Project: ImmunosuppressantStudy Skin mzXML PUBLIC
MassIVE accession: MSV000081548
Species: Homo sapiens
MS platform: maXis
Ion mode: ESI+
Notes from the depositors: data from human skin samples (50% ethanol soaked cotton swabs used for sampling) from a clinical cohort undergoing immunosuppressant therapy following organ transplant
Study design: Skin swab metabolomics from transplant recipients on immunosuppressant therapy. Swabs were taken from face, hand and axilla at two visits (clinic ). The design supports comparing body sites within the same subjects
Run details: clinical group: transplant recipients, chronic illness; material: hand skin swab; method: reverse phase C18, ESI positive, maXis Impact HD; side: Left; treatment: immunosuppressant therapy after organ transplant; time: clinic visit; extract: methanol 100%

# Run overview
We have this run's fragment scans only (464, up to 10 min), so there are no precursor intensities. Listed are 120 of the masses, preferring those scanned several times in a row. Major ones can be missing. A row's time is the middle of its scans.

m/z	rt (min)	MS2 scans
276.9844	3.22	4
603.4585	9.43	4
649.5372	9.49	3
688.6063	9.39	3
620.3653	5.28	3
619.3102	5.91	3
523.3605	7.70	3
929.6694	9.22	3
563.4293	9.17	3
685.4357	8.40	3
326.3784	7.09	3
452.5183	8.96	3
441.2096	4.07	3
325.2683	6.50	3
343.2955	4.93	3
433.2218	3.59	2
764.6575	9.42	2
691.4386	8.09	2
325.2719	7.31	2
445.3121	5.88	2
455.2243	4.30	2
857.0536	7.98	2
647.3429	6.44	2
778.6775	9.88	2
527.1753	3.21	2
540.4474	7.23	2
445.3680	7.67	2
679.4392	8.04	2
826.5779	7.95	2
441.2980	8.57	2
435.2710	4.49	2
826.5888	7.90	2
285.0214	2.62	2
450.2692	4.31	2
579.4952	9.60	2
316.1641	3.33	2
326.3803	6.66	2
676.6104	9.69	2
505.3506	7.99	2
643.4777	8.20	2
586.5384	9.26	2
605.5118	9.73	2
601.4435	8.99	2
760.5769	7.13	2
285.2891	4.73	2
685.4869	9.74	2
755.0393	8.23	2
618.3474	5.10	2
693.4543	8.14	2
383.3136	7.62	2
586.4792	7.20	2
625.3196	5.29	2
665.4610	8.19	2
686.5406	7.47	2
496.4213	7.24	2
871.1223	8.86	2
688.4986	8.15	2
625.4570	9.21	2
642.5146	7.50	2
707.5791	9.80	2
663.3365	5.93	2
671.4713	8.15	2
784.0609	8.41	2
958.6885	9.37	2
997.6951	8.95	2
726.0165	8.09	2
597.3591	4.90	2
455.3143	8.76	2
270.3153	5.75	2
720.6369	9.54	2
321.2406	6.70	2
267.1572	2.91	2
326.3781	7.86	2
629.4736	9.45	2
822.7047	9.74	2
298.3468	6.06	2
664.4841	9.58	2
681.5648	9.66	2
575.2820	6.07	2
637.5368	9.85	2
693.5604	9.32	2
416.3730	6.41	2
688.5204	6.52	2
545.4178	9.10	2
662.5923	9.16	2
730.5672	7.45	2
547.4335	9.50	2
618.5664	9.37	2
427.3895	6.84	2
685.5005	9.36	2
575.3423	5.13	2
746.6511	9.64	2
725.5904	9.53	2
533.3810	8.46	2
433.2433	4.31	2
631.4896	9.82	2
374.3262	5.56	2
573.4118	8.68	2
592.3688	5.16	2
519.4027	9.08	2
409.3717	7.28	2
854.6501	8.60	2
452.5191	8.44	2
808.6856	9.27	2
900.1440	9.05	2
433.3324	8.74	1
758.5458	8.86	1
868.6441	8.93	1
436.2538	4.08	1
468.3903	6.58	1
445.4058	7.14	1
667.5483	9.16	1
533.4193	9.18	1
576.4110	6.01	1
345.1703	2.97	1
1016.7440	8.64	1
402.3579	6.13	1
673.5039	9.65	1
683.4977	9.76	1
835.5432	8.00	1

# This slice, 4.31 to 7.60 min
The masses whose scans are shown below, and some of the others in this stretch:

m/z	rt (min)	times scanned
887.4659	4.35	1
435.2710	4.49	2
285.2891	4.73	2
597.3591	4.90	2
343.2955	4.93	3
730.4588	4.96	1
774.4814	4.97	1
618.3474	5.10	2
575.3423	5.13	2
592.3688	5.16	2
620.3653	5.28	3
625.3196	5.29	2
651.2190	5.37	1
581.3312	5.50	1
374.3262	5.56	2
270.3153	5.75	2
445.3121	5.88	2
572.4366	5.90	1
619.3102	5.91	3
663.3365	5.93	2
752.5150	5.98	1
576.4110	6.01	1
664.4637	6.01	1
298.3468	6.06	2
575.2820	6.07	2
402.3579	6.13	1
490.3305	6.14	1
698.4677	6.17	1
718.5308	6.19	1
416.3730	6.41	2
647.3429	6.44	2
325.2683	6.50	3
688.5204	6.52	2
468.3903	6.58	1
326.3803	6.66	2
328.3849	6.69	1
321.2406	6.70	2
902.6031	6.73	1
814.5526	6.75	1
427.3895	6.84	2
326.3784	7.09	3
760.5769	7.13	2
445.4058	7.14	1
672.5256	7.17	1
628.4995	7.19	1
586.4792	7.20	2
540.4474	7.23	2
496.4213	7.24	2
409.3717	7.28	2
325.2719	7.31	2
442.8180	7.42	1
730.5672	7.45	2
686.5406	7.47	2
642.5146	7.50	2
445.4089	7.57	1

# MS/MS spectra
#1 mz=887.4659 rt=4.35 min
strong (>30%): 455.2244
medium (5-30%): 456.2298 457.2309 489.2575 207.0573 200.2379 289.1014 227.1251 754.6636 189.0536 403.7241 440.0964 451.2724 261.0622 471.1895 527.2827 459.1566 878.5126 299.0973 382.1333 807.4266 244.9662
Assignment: Tentative composition C42H72NaO18+.
Assigned peaks: 189.0536: C11H9O3+; 227.1251: C10H20NaO4+; 261.0622: C10H13O8+; 289.1014: C23H13+; 299.0973: C10H19O10+; 489.2575: C20H41O13+

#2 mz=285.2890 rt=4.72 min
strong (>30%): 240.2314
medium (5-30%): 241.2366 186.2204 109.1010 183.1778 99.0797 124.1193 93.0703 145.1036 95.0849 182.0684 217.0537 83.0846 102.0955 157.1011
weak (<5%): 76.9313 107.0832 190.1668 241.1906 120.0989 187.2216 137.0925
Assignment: Ion C17H37N2O+, likely [M+H]+ of C17H36N2O; structure open. Estimated probability 0.95.
Assigned peaks: 83.0846: C6H11+; 93.0703: C7H9+; 95.0849: C7H11+; 99.0797: C6H11O+; 109.1010: C8H13+; 240.2314: C15H30NO+ (C2H7N lost)
Structure candidates for C17H36N2O [M+H]+, most likely first: N-[2-(dimethylamino)ethyl]tridecanamide, CCCCCCCCCCCCC(=O)NCCN(C)C (0.17); N-[3-(Dimethylamino)propyl]dodecanamide, CCCCCCCCCCCC(=O)NCCCN(C)C (0.10); N-[3-(ethylamino)propyl]dodecanamide, CCCCCCCCCCCC(=O)NCCCNCC (0.10); something else (0.63)

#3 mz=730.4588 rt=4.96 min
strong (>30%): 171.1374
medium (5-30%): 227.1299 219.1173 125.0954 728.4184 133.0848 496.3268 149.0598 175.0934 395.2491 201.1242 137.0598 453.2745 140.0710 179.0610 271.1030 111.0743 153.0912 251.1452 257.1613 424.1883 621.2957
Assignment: Small ions: 140.0710 C7H10NO2+.

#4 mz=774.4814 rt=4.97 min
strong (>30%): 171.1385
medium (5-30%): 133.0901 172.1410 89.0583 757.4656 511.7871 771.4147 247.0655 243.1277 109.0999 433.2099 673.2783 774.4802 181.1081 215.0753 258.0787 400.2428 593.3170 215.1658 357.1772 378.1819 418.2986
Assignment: Small ions: 171.1385 C10H19O2+.

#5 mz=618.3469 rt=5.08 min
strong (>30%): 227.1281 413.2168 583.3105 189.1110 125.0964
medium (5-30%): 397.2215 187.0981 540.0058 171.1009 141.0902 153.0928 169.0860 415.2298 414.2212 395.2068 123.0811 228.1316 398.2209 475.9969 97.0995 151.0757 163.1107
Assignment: Composition C30H52NO12+; not identified further. Estimated probability 0.93.
Assigned peaks: 123.0811: C8H11O+; 125.0964: C8H13O+; 141.0902: C8H13O2+; 151.0757: C9H11O2+; 169.0860: C9H13O3+; 171.1009: C9H15O3+; 187.0981: C12H13NO+•; 189.1110: C9H17O4+; 227.1281: C12H19O4+; 395.2068: C21H31O7+; 397.2215: C21H33O7+; 413.2168: C21H33O8+; 583.3105: C30H47O11+ (H2O + NH3 lost)

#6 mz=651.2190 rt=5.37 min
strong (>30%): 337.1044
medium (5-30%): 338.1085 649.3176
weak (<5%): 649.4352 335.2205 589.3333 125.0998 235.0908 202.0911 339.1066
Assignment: Composition C36H36NaO10+; not identified further. Estimated probability 0.98.
Assigned peaks: 337.1044: C18H18NaO5+

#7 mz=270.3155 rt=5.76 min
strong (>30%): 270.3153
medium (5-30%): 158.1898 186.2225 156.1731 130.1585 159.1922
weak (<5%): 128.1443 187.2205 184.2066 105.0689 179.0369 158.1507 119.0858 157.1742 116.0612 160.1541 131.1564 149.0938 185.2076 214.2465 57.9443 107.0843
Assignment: Composition C18H40N+; not identified further. Estimated probability 0.99. Class: Organonitrogen compounds.
Assigned peaks: 128.1443: C8H18N+; 130.1585: C8H20N+; 158.1898: C10H24N+; 184.2066: C12H26N+ (C6H14 lost); 186.2225: C12H28N+ (C6H12 lost); 270.3153: precursor

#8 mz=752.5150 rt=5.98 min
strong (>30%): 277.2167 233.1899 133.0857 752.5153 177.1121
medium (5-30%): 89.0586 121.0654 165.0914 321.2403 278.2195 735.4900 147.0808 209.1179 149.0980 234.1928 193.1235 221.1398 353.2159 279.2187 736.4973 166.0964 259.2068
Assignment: Ion C38H74NO13+, likely [M+NH4]+ of C38H70O13; structure open. Estimated probability 0.97.
Assigned peaks: 121.0654: C8H9O+; 133.0857: C6H13O3+; 147.0808: C10H11O+; 165.0914: C10H13O2+; 177.1121: C8H17O4+; 193.1235: C12H17O2+; 209.1179: C12H17O3+; 221.1398: C10H21O5+; 233.1899: C16H25O+; 259.2068: C18H27O+; 277.2167: C18H29O2+; 353.2159: C16H33O8+; 735.4900: C38H71O13+ (NH3 lost); 752.5153: precursor
Structure candidates for C38H70O13 [M+NH4]+, most likely first: CC(C)(C)CC(C)(C)c1ccc(OCCOCCOCCOCCOCCOCCOCCOCCOCCOCCOCCOCCO)cc1 (0.48); CCCCCCCCc1ccc(OCCOCCOCCOCCOCCOCCOCCOCCOCCOCCOCCOCCO)cc1 (0.12); something else (0.40)

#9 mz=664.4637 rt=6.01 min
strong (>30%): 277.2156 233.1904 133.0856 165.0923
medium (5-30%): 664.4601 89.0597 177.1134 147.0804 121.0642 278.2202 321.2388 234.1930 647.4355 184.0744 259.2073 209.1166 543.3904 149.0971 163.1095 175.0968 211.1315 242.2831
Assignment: Ion C34H66NO11+, likely [M+NH4]+ of C34H62O11; structure open. Estimated probability 0.92.
Assigned peaks: 89.0597: C4H9O2+; 121.0642: C8H9O+; 133.0856: C6H13O3+; 147.0804: C10H11O+; 149.0971: C10H13O+; 175.0968: C8H15O4+; 209.1166: C12H17O3+; 233.1904: C16H25O+; 242.2831: C16H36N+; 259.2073: C18H27O+; 277.2156: C18H29O2+; 543.3904: C30H55O8+; 647.4355: C34H63O11+ (NH3 lost); 664.4601: precursor
Structure candidates for C34H62O11 [M+NH4]+, most likely first: Oxtoxynol-10, CC(C)(C)CC(C)(C)c1ccc(OCCOCCOCCOCCOCCOCCOCCOCCOCCOCCO)cc1 (0.47); CCCCCCCCc1ccc(OCCOCCOCCOCCOCCOCCOCCOCCOCCOCCO)cc1 (0.09); CCCCCC(C)(C)c1ccc(OCCOCCOCCOCCOCCOCCOCCOCCOCCOCCO)cc1 (0.03); something else (0.41)

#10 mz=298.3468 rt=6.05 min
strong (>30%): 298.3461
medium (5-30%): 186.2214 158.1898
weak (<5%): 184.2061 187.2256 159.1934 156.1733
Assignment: Composition C20H44N+; not identified further. Estimated probability 1.00. Class: Organonitrogen compounds.
Assigned peaks: 158.1898: C10H24N+; 184.2061: C12H26N+; 186.2214: C12H28N+; 298.3461: precursor

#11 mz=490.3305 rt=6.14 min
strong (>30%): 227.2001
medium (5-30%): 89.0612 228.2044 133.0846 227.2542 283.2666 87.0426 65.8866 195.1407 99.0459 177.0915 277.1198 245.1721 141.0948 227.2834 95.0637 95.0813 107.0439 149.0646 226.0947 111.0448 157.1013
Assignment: Small ions: 157.1013 C12H13+, 111.0448 C6H7O2+.

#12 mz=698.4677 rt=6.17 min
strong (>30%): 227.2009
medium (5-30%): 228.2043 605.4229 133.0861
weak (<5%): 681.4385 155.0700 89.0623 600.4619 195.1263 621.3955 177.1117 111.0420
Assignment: Ion C34H68NO13+, likely [M+NH4]+ of C34H64O13; structure open. Estimated probability 0.91.
Assigned peaks: 133.0861: C6H13O3+; 227.2009: C14H27O2+; 605.4229: C32H61O10+ (C2H7NO3 lost); 681.4385: C34H65O13+ (NH3 lost)
Structure candidates for C34H64O13 [M+NH4]+, most likely first: CCCCCCCCCCCC(=O)OCCOCCOCCOCCOCCOCCOCCOCCOC(=O)CCCCC(=O)O (0.10); something else (0.90)

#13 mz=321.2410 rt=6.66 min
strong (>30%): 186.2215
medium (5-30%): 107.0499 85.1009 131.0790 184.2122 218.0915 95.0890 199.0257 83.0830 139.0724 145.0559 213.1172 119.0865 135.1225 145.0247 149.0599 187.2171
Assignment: Small ions: 119.0865 C9H11+, 107.0499 C7H7O+, 85.1009 C6H13+.

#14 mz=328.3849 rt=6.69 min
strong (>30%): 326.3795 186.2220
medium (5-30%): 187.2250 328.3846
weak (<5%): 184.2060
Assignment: Tentative composition C22H48N+. What was isolated is the M+2 isotope of that ion. Estimated probability 0.59.

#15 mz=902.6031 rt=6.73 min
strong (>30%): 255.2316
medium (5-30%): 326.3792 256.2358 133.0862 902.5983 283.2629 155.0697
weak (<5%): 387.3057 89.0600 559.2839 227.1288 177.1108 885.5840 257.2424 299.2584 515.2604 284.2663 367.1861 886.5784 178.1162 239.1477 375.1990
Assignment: Tentative composition C44H88NO17+. Estimated probability 0.66.
Assigned peaks: 133.0862: C6H13O3+; 155.0697: C8H11O3+; 255.2316: C16H31O2+; 283.2629: C18H35O2+; 326.3792: C22H48N+; 387.3057: C29H39+; 902.5983: precursor
Structure candidates for C44H84O17 [M+NH4]+, most likely first: CCCCCCCCCCCCCC(=O)OCCOCCOCCOCCOCCOCCOCCOCCOCCOCCOCCOCCOC(=O)CCCCC(=O)O (in silico) (0.10); something else (0.90)

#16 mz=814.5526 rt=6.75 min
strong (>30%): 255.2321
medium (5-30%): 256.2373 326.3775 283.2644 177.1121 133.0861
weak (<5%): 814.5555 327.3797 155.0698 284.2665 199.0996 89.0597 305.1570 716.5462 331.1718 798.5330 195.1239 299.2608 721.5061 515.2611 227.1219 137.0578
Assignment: Tentative composition C40H80NO15+. Estimated probability 0.65.
Assigned peaks: 133.0861: C6H13O3+; 155.0698: C8H11O3+; 177.1121: C8H17O4+; 255.2321: C16H31O2+; 283.2644: C18H35O2+; 326.3775: C22H48N+; 814.5555: precursor
Structure candidates for C40H76O15 [M+NH4]+, most likely first: CCCCCCCCCCCCCC(=O)OCCOCCOCCOCCOCCOCCOCCOCCOCCOCCOC(=O)CCCCC(=O)O (in silico) (0.16); something else (0.84)

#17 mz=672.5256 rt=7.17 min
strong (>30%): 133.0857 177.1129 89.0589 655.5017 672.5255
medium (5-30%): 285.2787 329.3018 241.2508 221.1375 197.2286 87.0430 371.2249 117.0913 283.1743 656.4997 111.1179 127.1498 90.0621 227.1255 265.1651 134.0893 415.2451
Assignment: Ion C34H74NO11+, likely [M+NH4]+ of C34H70O11; structure open. Estimated probability 0.95. Class: Organooxygen compounds.
Assigned peaks: 87.0430: C4H7O2+; 89.0589: C4H9O2+; 111.1179: C8H15+; 117.0913: C6H13O2+; 133.0857: C6H13O3+; 177.1129: C8H17O4+; 221.1375: C10H21O5+; 265.1651: C12H25O6+; 283.1743: C12H27O7+; 285.2787: C18H37O2+; 655.5017: C34H71O11+ (NH3 lost); 672.5255: precursor
Structure candidates for C34H70O11 [M+NH4]+, most likely first: CCCCCCCCCCCCCCOCCOCCOCCOCCOCCOCCOCCOCCOCCOCCO (0.44); something else (0.56)

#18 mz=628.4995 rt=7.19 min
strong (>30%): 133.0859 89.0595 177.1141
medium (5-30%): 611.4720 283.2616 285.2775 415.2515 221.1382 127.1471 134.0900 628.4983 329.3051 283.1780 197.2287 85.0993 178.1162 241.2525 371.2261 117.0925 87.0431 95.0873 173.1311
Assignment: Composition C32H70NO10+; not identified further. Estimated probability 0.98. Class: Organooxygen compounds.
Assigned peaks: 87.0431: C4H7O2+; 89.0595: C4H9O2+; 133.0859: C6H13O3+; 177.1141: C11H15NO+•; 221.1382: C10H21O5+; 241.2525: C16H33O+; 283.1780: C15H25NO4+•; 283.2616: C18H35O2+; 285.2775: C18H37O2+; 329.3051: C20H41O3+; 371.2261: C16H35O9+; 415.2515: C18H39O10+; 611.4720: C32H67O10+ (NH3 lost); 628.4983: precursor

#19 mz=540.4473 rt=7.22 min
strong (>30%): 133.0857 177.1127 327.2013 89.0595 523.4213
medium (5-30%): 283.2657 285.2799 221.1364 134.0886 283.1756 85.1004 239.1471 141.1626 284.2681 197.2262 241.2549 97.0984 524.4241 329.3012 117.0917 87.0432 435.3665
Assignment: Ion C28H62NO8+, likely [M+NH4]+ of C28H58O8; structure open. Estimated probability 0.94. Class: Organooxygen compounds.
Assigned peaks: 85.1004: C6H13+; 87.0432: C4H7O2+; 117.0917: C6H13O2+; 197.2262: C14H29+; 283.1756: C12H27O7+; 285.2799: C18H37O2+; 327.2013: C14H31O8+; 435.3665: C24H51O6+; 523.4213: C28H59O8+ (NH3 lost)
Structure candidates for C28H58O8 [M+NH4]+, most likely first: CCCCCCCCCCCCCCOCCOCCOCCOCCOCCOCCOCCO (0.52); something else (0.48)

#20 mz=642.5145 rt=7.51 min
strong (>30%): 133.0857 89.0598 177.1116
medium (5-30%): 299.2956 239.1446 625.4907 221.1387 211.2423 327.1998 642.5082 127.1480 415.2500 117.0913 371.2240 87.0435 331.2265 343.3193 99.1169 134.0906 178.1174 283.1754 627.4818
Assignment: Ion C33H72NO10+, likely [M+NH4]+ of C33H68O10; structure open. Estimated probability 0.93. Class: Organooxygen compounds.
Assigned peaks: 87.0435: C4H7O2+; 89.0598: C4H9O2+; 99.1169: C7H15+; 117.0913: C6H13O2+; 127.1480: C9H19+; 133.0857: C6H13O3+; 177.1116: C8H17O4+; 211.2423: C15H31+; 221.1387: C10H21O5+; 239.1446: C17H19O+; 283.1754: C12H27O7+; 299.2956: C19H39O2+; 327.1998: C14H31O8+; 331.2265: C21H31O3+; 343.3193: C21H43O3+; 625.4907: C33H69O10+ (NH3 lost); 642.5082: precursor
Structure candidates for C33H68O10 [M+NH4]+, most likely first: CCCCCCCCCCCCCCCOCCOCCOCCOCCOCCOCCOCCOCCOCCO (0.51); something else (0.49)

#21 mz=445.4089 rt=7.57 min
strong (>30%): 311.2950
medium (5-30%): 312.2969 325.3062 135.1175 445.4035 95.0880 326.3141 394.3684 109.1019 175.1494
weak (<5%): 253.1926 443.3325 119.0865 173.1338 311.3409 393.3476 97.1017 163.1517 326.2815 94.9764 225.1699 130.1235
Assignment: Small ions: 135.1175 C10H15+, 109.1019 C8H13+.

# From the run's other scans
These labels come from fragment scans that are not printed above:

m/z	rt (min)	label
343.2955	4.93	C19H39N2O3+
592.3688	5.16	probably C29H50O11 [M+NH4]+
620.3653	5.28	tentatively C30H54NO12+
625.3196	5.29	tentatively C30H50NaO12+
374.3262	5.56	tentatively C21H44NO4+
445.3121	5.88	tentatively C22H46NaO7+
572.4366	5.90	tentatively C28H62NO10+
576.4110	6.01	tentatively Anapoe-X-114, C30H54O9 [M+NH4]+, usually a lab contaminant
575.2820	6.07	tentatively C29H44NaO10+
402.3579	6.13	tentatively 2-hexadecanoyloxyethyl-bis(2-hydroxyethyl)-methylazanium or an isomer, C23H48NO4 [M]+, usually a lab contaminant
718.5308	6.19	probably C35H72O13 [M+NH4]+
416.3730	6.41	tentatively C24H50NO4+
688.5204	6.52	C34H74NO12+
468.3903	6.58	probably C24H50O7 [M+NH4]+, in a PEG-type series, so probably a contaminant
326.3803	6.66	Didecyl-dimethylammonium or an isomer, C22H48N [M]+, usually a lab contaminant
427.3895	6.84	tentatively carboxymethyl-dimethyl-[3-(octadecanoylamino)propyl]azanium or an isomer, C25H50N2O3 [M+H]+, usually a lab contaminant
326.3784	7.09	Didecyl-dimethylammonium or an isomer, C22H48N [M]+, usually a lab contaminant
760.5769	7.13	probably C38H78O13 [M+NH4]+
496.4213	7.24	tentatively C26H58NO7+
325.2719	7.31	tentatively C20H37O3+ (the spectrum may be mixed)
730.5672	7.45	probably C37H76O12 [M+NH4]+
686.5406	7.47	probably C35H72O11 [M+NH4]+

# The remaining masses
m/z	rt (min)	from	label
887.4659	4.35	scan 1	tentatively C42H72NaO18+
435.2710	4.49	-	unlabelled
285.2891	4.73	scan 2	probably C17H36N2O [M+H]+
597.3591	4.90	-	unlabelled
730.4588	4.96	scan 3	unlabelled
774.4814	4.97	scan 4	unlabelled
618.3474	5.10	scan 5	C30H52NO12+
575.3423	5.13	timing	probably [M+H]+ of the molecule that gives 592.3688 (C29H50O11)
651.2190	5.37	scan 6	C36H36NaO10+
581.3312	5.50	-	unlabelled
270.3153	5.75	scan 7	C18H40N+
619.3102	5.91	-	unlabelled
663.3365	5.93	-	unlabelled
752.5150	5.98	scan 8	probably C38H70O13 [M+NH4]+
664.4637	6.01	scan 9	probably C34H62O11 [M+NH4]+
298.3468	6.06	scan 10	C20H44N+
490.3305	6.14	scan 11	unlabelled
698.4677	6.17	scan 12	probably C34H64O13 [M+NH4]+
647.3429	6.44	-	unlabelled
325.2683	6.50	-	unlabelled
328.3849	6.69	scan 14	perhaps an isotope peak of C22H48N+
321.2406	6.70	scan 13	unlabelled
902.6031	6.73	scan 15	tentatively C44H88NO17+
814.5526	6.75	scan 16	tentatively C40H80NO15+
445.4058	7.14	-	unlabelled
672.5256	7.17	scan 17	probably C34H70O11 [M+NH4]+
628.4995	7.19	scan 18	C32H70NO10+
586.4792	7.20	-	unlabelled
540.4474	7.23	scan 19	probably C28H58O8 [M+NH4]+
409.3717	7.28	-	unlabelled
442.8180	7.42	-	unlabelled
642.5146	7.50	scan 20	probably C33H68O10 [M+NH4]+
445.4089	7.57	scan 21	unlabelled

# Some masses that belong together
- At 5.16 min, 2 masses probably come from one molecule, C29H50O11: 592.3688 [M+NH4]+ and 575.3423 [M+H]+.